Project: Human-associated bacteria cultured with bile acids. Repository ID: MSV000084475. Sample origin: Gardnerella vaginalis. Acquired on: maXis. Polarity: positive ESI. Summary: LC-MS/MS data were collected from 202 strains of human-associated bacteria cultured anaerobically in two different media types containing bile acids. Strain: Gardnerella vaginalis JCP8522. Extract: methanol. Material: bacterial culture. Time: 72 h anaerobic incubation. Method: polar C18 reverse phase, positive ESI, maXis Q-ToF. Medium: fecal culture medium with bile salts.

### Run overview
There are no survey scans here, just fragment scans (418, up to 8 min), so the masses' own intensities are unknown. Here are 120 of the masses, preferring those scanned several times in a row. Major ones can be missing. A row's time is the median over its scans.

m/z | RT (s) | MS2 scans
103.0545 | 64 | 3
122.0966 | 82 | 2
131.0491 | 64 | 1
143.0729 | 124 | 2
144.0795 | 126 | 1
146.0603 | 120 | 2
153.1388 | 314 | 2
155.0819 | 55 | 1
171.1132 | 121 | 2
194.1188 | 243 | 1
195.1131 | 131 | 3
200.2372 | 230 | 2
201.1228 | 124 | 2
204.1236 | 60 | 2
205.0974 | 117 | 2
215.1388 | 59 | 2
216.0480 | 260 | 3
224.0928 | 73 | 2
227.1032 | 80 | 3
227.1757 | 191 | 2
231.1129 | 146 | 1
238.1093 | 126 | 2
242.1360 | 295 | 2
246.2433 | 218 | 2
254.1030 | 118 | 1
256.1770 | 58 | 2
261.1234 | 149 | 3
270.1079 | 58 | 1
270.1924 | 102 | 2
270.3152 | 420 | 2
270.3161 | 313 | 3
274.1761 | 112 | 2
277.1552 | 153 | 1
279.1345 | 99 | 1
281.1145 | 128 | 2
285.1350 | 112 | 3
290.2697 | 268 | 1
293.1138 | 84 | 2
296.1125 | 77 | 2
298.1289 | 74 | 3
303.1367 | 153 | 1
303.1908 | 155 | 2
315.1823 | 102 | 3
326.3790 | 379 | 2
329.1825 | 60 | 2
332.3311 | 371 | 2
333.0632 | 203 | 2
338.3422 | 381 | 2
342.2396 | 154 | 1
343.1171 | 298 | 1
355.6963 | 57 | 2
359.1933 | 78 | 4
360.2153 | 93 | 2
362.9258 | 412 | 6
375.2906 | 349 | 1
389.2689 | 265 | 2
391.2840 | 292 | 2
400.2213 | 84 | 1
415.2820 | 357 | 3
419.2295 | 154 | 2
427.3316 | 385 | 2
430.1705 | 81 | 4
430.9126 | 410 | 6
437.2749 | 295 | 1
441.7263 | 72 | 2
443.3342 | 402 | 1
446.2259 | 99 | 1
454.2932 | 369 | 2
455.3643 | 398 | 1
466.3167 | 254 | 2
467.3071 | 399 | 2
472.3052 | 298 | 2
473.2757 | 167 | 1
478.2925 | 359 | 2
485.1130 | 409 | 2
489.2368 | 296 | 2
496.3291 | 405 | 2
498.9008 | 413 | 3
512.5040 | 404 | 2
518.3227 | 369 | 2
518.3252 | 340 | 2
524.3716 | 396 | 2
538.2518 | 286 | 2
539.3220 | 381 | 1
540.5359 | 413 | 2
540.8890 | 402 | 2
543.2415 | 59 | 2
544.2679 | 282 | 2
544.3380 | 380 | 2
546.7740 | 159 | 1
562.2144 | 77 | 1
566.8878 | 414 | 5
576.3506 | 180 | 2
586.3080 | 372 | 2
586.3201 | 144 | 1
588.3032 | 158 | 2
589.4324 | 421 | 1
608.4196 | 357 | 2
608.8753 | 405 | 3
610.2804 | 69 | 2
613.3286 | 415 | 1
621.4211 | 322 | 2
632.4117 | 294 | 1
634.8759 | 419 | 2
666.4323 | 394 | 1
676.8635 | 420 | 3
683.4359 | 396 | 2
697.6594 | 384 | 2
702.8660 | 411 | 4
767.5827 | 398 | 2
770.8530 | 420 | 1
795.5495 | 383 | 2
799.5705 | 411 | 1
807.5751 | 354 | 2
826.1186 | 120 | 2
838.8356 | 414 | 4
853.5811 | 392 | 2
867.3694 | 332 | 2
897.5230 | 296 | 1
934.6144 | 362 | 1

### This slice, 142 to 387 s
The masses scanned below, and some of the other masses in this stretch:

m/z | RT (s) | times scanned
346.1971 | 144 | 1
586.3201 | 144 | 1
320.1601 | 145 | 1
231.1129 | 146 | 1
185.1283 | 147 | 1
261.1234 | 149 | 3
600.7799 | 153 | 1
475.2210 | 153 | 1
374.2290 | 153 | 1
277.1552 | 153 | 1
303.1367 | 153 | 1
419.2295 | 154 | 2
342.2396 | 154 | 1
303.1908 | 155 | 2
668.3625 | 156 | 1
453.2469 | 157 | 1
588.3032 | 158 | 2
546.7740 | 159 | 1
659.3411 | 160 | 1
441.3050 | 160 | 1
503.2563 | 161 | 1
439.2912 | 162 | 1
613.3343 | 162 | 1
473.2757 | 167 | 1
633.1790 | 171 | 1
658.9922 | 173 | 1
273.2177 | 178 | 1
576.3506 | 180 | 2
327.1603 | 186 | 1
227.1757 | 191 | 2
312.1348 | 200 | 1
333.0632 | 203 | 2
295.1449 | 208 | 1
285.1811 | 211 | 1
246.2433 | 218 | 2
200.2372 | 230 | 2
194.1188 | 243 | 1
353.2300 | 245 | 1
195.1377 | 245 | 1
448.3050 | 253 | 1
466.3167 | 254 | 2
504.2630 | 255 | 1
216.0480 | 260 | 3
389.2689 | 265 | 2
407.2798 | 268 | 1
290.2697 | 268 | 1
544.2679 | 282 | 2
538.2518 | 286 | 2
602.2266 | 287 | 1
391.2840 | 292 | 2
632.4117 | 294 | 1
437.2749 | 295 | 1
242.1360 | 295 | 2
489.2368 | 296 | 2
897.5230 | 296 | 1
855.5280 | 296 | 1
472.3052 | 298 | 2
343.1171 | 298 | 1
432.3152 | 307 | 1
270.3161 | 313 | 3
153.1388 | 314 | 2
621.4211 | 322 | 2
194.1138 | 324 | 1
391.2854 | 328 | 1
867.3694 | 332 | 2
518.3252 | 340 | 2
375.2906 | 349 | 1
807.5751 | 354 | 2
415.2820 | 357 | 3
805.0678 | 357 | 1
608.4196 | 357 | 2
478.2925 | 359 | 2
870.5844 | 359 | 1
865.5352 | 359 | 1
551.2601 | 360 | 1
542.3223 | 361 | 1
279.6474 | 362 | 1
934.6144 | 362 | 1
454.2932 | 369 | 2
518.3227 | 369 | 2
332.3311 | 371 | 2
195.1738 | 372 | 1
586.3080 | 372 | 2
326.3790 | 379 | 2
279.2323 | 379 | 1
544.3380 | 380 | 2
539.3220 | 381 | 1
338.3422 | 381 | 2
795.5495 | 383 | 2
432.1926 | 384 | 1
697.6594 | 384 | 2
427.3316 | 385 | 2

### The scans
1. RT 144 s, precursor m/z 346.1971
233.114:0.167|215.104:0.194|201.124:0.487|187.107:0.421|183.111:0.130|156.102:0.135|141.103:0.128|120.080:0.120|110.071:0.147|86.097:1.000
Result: Tentatively Leu-Asp-Val, CC(C)CC(N)C(=O)NC(CC(=O)O)C(=O)NC(C(=O)O)C(C)C or a related isomer (C15H27N3O6, [M+H]+). Confidence 0.50.
Assigned peaks: 86.097 = C5H12N+; 110.071 = C5H8N3+; 141.103 = C7H13N2O+; 156.102 = C8H14NO2+; 187.107 = C8H15N2O3+; 201.124 = C9H17N2O3+; 215.104 = C9H15N2O4+; 233.114 = C9H17N2O5+

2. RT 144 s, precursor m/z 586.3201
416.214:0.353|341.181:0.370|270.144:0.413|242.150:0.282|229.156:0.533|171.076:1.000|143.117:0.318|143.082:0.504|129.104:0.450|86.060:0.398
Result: Likely formula C25H43N7O9 ([M+H]+, ion C25H44N7O9+). Confidence 0.77.
Assigned peaks: 86.060 = C4H8NO+; 143.082 = C6H11N2O2+; 171.076 = C7H11N2O3+; 229.156 = C11H21N2O3+; 242.150 = C11H20N3O3+; 341.181 = C14H29O9+; 416.214 = C17H30N5O7+

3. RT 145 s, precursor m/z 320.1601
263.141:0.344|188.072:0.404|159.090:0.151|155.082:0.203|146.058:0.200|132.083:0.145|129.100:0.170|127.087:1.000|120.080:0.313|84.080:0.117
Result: Likely formula C16H21N3O4 ([M+H]+, ion C16H22N3O4+). This scan alone may not settle the call. Confidence 0.90.
Assigned peaks: 84.080 = C5H10N+; 120.080 = C8H10N+; 127.087 = C6H11N2O+; 155.082 = C7H11N2O2+
Chance of each structure for C16H21N3O4 [M+H]+: Gly-Phe-Pro, NCC(=O)NC(Cc1ccccc1)C(=O)N1CCCC1C(=O)O 9%; Gly-Pro-Phe, NCC(=O)N1CCCC1C(=O)NC(Cc1ccccc1)C(=O)O 4%; other 87%

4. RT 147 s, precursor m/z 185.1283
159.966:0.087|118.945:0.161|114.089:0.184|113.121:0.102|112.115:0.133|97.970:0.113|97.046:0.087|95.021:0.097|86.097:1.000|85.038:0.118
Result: Best ion formula, uncertain: C9H17N2O2+. Confidence 0.56. Likely class: Carboxylic acids and derivatives.
Assigned peaks: 86.097 = C5H12N+ loss of C4H5NO2

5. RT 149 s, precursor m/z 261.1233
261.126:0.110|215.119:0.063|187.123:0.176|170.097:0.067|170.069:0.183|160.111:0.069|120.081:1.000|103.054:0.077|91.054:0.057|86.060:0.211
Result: [M+H]+ of C14H16N2O3; best candidate, uncertain: cyclo(Phe-4-Hyp), O=C1C(Cc2ccccc2)N=C(O)C2CC(O)CN12. Confidence 0.54. Likely class: Carboxylic acids and derivatives.
Assigned peaks: 86.060 = C4H8NO+; 91.054 = C7H7+; 103.054 = C8H7+; 120.081 = C8H10N+; 170.069 = C7H10N2O3+•; 170.097 = C12H12N+ loss of C2H5NO3; 187.123 = C12H15N2+ loss of C2H2O3; 215.119 = C13H15N2O+ loss of CH2O2; 261.126 = C14H17N2O3+ precursor
Chance of each structure for C14H16N2O3 [M+H]+: cyclo(Phe-4-Hyp), O=C1C(Cc2ccccc2)N=C(O)C2CC(O)CN12 54%; cyclo(-L-Phe-D-6-Hyp), O=C1C(Cc2ccccc2)N=C(O)C2(O)CCCN12 12%; 3S-hydroxylcyclo(S-Pro-S-Phe), O=C1NC(Cc2ccccc2)C(=O)N2C(O)CCC12 7%; O=C1NC(Cc2ccccc2)C(=O)N2CCC(O)C12 4%; other 23%

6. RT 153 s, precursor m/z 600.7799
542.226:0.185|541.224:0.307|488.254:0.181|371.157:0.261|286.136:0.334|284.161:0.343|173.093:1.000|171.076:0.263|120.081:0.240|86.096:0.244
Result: By mass alone: 173.093 C7H13N2O3+, 120.081 C8H10N+, 86.096 C5H12N+. No formula scored well. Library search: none.

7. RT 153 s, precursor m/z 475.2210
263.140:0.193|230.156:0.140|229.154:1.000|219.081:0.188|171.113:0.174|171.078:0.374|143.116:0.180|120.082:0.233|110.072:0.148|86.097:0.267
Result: Best ion formula, uncertain: C20H35N4O7S+. This scan alone may not settle the call.

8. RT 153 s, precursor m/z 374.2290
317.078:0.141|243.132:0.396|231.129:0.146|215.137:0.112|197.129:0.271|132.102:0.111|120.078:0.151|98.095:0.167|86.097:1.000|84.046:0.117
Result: Likely formula C17H31N3O6 ([M+H]+, ion C17H32N3O6+). Confidence 0.72.
Assigned peaks: 86.097 = C5H12N+; 120.078 = C3H10N3O2+; 132.102 = C6H14NO2+; 197.129 = C10H17N2O2+
Chance of each structure for C17H31N3O6 [M+H]+: Leu-Glu-Ile, CCC(C)C(NC(=O)C(CCC(=O)O)NC(=O)C(N)CC(C)C)C(=O)O 15%; Ile-Glu-Ile, CCC(C)C(N)C(=O)NC(CCC(=O)O)C(=O)NC(C(=O)O)C(C)CC 13%; Leu-Glu-Leu, CC(C)CC(N)C(=O)NC(CCC(=O)O)C(=O)NC(CC(C)C)C(=O)O 10%; Ile-Glu-Leu, CCC(C)C(N)C(=O)NC(CCC(=O)O)C(=O)NC(CC(C)C)C(=O)O 6%; other 56%

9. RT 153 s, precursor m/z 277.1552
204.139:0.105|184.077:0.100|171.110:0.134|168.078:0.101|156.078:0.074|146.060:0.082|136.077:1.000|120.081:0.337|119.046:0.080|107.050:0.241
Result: Likely formula C15H20N2O3 ([M+H]+, ion C15H21N2O3+).

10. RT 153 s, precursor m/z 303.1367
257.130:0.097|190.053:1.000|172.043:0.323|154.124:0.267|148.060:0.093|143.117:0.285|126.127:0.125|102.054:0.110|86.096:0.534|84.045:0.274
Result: Best ion formula, uncertain: C13H23N2O4S+. This scan alone may not settle the call. Confidence 0.74.
Assigned peaks: 84.045 = C4H6NO+; 86.096 = C5H12N+; 102.054 = C4H8NO2+; 148.060 = C5H10NO4+; 154.124 = C9H16NO+; 172.043 = C7H10NO2S+; 190.053 = C7H12NO3S+

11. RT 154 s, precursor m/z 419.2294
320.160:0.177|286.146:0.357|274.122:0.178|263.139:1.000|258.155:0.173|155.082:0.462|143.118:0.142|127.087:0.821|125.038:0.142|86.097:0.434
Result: Best ion formula, uncertain: C21H31N4O5+. Confidence 0.73.
Assigned peaks: 86.097 = C5H12N+; 127.087 = C6H11N2O+; 143.118 = C7H15N2O+; 155.082 = C7H11N2O2+; 263.139 = C14H19N2O3+; 274.122 = C19H16NO+; 286.146 = C20H18N2+•

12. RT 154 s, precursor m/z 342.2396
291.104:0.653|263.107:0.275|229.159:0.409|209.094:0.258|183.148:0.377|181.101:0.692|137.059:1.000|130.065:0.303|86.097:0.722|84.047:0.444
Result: Ion formula C17H32N3O4+; adduct and structure open. This scan alone may not settle the call.

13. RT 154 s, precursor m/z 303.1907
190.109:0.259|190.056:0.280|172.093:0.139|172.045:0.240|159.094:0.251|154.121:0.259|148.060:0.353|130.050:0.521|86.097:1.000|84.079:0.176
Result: Best ion formula, uncertain: C14H27N2O5+.

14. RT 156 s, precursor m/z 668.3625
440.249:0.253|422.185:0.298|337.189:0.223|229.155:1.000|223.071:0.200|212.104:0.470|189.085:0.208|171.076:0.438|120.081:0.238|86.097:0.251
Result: Likely formula C30H49N7O10 ([M+H]+, ion C30H50N7O10+). Confidence 0.84. Likely class: Peptidomimetics. This scan alone may not settle the call.
Assigned peaks: 86.097 = C5H12N+; 120.081 = C8H10N+; 171.076 = C5H9N5O2+•; 212.104 = C11H16O4+•; 223.071 = C10H11N2O4+; 229.155 = C11H21N2O3+; 337.189 = C18H27NO5+•; 440.249 = C19H38NO10+

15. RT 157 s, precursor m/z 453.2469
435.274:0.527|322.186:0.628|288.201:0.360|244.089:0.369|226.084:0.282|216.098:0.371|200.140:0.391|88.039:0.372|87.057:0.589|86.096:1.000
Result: By mass alone: 88.039 C3H6NO2+, 86.096 C5H12N+. No formula scored well. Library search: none.

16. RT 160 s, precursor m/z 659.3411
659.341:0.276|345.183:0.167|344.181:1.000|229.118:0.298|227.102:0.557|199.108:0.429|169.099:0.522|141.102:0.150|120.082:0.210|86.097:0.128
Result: Best ion formula, uncertain: C32H47N6O9+. Confidence 0.68.
Assigned peaks: 86.097 = C5H12N+; 141.102 = C7H13N2O+; 199.108 = C9H15N2O3+; 227.102 = C8H13N5O3+•; 229.118 = C10H17N2O4+; 344.181 = C13H24N6O5+•; 659.341 = C32H47N6O9+ precursor
Chance of each structure for C32H46N6O9 [M+H]+: CC(NC(=O)C1CCCN1)C(=O)NC(Cc1ccccc1)C(=O)N1CCCC1C(=O)NC(CCCCNC(=O)CCC(=O)O)C(=O)O (in silico) 12%; other 88%

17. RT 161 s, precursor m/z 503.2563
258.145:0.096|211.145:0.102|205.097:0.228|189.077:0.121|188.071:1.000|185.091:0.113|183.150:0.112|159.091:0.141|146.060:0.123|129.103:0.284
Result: By mass alone: 129.103 C6H13N2O+. No formula scored well. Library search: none.

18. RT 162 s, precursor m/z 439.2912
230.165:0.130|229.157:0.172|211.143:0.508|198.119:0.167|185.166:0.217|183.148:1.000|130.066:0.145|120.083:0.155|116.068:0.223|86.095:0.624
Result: Ion formula C22H39N4O5+; adduct and structure open. This scan alone may not settle the call.

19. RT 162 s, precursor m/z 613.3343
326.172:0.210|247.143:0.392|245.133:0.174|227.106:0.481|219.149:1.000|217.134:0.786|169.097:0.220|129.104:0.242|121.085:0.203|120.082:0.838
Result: Best ion formula, uncertain: C31H45N6O7+. This ion alone may not settle the call. Confidence 0.57.
Assigned peaks: 169.097 = C8H13N2O2+; 217.134 = C13H17N2O+; 219.149 = C11H17N5+•; 227.106 = C13H13N3O+•; 245.133 = C19H17+; 247.143 = C12H17N5O+•; 326.172 = C15H24N3O5+

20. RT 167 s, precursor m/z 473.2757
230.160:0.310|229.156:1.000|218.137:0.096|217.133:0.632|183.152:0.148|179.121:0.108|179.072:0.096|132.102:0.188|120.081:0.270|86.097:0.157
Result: Best ion formula, uncertain: C25H37N4O5+.

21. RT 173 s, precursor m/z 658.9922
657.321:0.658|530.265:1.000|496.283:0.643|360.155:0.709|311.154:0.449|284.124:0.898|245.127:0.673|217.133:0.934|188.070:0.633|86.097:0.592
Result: By mass alone: 86.097 C5H12N+. No formula scored well. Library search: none.

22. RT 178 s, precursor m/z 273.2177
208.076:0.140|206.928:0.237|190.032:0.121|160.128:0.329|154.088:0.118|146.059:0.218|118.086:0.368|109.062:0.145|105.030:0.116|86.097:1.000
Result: Best ion formula, uncertain: C14H29N2O3+. Confidence 0.56. Likely class: Carboxylic acids and derivatives.
Assigned peaks: 86.097 = C5H12N+; 105.030 = C2H5N2O3+; 118.086 = C5H12NO2+

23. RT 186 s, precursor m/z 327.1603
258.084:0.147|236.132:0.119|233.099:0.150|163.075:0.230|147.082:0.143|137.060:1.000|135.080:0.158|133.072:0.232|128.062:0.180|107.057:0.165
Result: Best ion formula, uncertain: C20H23O4+. Confidence 0.84.
Assigned peaks: 128.062 = C10H8+•; 135.080 = C9H11O+; 137.060 = C8H9O2+; 147.082 = C10H11O+; 163.075 = C10H11O2+

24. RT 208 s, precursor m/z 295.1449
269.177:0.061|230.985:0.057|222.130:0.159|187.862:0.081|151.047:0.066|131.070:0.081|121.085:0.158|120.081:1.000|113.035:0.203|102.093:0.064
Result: Likely formula C18H18N2O2 ([M+H]+, ion C18H19N2O2+). This scan alone may not settle the call. Confidence 0.73.
Assigned peaks: 113.035 = C4H5N2O2+; 120.081 = C8H10N+

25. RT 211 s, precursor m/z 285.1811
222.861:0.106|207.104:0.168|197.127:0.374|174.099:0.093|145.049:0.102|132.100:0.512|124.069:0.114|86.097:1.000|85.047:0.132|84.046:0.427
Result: Best ion formula, uncertain: C14H25N2O4+.

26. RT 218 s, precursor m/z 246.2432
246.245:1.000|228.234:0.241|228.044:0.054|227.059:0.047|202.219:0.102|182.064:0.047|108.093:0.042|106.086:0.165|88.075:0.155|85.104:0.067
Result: Likely formula C14H31NO2 ([M+H]+, ion C14H32NO2+).

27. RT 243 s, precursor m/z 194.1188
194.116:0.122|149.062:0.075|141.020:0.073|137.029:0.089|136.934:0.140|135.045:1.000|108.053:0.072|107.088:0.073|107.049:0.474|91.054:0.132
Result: Neutral losses: C3H9N to 135.045. By mass alone: 107.049 C7H7O+, 91.054 C7H7+. No formula scored well. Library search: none.

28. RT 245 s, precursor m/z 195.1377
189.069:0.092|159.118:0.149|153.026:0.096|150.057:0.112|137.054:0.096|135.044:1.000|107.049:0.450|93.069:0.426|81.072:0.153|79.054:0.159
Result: Best ion formula, uncertain: C12H19O2+.

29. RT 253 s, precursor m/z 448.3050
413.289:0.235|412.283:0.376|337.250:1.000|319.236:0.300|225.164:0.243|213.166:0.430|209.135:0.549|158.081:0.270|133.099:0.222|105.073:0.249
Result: Best ion formula, uncertain: C26H42NO5+.

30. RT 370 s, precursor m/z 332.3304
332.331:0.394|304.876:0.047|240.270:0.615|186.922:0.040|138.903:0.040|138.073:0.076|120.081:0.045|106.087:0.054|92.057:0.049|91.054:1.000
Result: Tentatively Benzyl-dimethyl-tetradecylammonium, CCCCCCCCCCCCCC[N+](C)(C)Cc1ccccc1 or a related isomer (C23H42N, [M]+). Confidence 0.54. Likely class: Benzene and substituted derivatives. This scan alone may not settle the call.
Assigned peaks: 91.054 = C7H7+; 120.081 = C8H10N+; 332.331 = C23H42N+ precursor

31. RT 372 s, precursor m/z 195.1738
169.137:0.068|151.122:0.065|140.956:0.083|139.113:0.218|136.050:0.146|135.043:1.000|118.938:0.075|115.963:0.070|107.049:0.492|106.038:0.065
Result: Likely formula C13H22O ([M+H]+, ion C13H23O+). Some main peaks are unassigned, so the spectrum may be mixed.

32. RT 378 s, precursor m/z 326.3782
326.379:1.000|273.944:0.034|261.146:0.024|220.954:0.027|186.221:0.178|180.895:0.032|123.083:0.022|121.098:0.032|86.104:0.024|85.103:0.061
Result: Tentatively Didecyl-dimethylammonium, CCCCCCCCCC[N+](C)(C)CCCCCCCCCC or a related isomer (C22H48N, [M]+).

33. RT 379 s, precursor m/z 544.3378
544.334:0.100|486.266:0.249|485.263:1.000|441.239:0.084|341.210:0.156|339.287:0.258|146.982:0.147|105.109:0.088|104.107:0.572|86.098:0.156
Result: Ion formula C26H52NNaO7P+; adduct and structure open. Confidence 1.00. Likely class: Glycerophospholipids.
Assigned peaks: 86.098 = C5H12N+; 104.107 = C5H14NO+; 146.982 = C2H5NaO4P+; 339.287 = C19H40NaO3+; 341.210 = C15H34O6P+; 441.239 = C21H39NaO6P+; 544.334 = C26H52NNaO7P+ precursor

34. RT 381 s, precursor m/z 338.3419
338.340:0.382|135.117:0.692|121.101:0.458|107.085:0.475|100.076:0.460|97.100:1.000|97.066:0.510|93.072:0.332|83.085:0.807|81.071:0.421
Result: Ion formula C22H44NO+; adduct and structure open. This scan alone may not settle the call.

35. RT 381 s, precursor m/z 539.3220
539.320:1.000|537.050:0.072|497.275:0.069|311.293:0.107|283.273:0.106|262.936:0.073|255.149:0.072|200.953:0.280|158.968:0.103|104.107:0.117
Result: Neutral losses: C3H6 to 497.275. By mass alone: 104.107 C5H14NO+. No formula scored well. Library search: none.

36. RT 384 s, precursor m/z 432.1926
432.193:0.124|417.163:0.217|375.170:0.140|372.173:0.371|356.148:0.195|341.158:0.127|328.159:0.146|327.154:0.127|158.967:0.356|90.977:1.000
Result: No formula scored well. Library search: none.

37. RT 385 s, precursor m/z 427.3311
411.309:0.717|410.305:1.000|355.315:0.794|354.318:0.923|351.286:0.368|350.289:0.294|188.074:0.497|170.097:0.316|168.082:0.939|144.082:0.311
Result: Best ion formula, uncertain: C27H43N2O2+. This scan alone may not settle the call. Some main peaks are unassigned, so the spectrum may be mixed.

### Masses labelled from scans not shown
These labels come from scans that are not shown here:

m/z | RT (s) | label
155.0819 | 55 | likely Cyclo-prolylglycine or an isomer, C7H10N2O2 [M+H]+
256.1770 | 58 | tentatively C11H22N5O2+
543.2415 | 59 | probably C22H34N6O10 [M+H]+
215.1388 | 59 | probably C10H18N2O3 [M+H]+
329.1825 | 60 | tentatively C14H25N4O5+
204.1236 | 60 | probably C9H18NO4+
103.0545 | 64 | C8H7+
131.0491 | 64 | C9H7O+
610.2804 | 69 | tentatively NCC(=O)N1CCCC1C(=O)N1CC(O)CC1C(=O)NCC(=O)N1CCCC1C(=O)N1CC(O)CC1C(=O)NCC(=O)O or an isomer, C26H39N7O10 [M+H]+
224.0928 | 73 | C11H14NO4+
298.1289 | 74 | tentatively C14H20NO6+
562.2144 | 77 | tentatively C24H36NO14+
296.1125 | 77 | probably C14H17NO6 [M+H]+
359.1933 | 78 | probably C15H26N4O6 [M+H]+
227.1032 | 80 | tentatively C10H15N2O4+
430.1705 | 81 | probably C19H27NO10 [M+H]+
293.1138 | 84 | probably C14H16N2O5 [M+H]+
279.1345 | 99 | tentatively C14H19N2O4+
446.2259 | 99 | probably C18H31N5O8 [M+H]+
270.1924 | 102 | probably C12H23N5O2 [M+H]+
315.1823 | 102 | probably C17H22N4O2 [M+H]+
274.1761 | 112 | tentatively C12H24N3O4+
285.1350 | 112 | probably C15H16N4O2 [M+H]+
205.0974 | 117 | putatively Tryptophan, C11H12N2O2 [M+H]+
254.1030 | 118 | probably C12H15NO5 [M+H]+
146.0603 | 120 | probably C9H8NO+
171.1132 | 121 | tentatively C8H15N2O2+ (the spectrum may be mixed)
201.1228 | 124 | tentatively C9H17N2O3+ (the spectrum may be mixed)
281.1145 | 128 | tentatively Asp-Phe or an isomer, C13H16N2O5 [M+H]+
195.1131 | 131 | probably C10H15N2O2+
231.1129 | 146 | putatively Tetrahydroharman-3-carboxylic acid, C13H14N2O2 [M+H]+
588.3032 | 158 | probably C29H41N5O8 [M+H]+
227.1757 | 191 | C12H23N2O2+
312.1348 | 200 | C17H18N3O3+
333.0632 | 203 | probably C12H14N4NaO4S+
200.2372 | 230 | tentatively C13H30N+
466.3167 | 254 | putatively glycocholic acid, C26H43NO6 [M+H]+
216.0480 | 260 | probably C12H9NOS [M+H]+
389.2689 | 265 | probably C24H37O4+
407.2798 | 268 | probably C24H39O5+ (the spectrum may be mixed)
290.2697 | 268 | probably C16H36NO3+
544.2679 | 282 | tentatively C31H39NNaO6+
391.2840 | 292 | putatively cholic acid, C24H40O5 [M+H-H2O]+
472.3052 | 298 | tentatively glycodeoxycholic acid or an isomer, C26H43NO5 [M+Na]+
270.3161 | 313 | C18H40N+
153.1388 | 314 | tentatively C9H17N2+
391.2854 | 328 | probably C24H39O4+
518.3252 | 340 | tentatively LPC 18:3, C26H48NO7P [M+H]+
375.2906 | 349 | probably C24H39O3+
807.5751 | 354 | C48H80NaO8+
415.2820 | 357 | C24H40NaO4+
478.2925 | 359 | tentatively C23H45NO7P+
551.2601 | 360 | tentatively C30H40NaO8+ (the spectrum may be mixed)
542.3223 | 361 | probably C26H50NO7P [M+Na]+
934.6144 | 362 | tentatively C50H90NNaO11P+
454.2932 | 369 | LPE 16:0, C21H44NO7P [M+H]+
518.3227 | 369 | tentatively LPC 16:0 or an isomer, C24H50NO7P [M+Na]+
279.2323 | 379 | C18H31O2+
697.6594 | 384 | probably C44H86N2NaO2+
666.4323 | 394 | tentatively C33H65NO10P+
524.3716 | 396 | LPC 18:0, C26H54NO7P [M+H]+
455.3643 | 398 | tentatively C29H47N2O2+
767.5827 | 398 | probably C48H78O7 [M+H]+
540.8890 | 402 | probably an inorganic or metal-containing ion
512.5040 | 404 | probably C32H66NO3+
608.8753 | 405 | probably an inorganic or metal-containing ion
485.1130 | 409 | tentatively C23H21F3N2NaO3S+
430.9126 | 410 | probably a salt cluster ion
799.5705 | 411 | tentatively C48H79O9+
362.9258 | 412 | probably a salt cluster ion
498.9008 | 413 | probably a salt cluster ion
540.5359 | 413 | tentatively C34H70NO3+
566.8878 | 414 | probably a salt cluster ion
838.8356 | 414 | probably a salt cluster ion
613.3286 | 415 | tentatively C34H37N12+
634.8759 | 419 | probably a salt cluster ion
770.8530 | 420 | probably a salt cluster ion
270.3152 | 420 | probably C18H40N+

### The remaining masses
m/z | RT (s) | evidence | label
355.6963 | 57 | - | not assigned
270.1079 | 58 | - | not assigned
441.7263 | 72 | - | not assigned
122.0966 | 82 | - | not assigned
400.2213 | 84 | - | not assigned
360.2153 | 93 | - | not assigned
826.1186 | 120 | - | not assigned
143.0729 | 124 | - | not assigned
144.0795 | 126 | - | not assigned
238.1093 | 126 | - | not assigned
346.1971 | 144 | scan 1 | tentatively Leu-Asp-Val or an isomer, C15H27N3O6 [M+H]+
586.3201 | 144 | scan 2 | probably C25H43N7O9 [M+H]+
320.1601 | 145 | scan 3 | probably C16H21N3O4 [M+H]+
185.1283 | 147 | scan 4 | tentatively C9H17N2O2+
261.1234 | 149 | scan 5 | tentatively cyclo(Phe-4-Hyp), C14H16N2O3 [M+H]+
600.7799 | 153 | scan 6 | not assigned
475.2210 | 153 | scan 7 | tentatively C20H35N4O7S+
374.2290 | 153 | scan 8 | probably C17H31N3O6 [M+H]+
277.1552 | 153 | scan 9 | probably C15H20N2O3 [M+H]+
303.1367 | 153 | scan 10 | tentatively C13H23N2O4S+
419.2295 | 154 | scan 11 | tentatively C21H31N4O5+
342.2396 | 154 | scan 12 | probably C17H32N3O4+
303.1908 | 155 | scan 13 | tentatively C14H27N2O5+
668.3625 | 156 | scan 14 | probably C30H49N7O10 [M+H]+
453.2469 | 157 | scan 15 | not assigned
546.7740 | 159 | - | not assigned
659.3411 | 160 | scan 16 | tentatively C32H47N6O9+
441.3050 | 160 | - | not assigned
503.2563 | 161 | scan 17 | not assigned
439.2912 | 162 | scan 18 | probably C22H39N4O5+
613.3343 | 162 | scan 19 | tentatively C31H45N6O7+
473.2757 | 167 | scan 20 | tentatively C25H37N4O5+
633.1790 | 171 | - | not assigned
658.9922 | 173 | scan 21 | not assigned
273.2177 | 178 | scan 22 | tentatively C14H29N2O3+
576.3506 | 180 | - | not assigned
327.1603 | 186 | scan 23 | tentatively C20H23O4+
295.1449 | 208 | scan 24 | probably C18H18N2O2 [M+H]+
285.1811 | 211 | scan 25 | tentatively C14H25N2O4+
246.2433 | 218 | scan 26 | probably C14H31NO2 [M+H]+
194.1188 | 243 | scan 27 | not assigned
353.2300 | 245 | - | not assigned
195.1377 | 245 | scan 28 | tentatively C12H19O2+
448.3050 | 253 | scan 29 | tentatively C26H42NO5+
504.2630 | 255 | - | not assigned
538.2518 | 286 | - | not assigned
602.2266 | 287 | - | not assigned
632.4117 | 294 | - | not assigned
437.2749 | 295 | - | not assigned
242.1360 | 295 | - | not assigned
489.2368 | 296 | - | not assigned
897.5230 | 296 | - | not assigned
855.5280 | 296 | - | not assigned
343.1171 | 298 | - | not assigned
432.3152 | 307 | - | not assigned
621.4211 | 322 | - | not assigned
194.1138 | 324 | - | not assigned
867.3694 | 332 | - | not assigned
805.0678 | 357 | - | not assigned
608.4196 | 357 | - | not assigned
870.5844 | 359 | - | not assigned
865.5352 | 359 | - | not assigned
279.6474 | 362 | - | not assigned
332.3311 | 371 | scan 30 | tentatively Benzyl-dimethyl-tetradecylammonium or an isomer, C23H42N [M]+, usually a lab contaminant
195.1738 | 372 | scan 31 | probably C13H22O [M+H]+ (the spectrum may be mixed)
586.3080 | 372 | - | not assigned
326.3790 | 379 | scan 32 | tentatively Didecyl-dimethylammonium or an isomer, C22H48N [M]+, usually a lab contaminant
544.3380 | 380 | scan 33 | C26H52NNaO7P+
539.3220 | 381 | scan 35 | not assigned
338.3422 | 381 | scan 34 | probably C22H44NO+
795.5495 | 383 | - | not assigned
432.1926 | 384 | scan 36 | not assigned
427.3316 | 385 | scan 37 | tentatively C27H43N2O2+ (the spectrum may be mixed)
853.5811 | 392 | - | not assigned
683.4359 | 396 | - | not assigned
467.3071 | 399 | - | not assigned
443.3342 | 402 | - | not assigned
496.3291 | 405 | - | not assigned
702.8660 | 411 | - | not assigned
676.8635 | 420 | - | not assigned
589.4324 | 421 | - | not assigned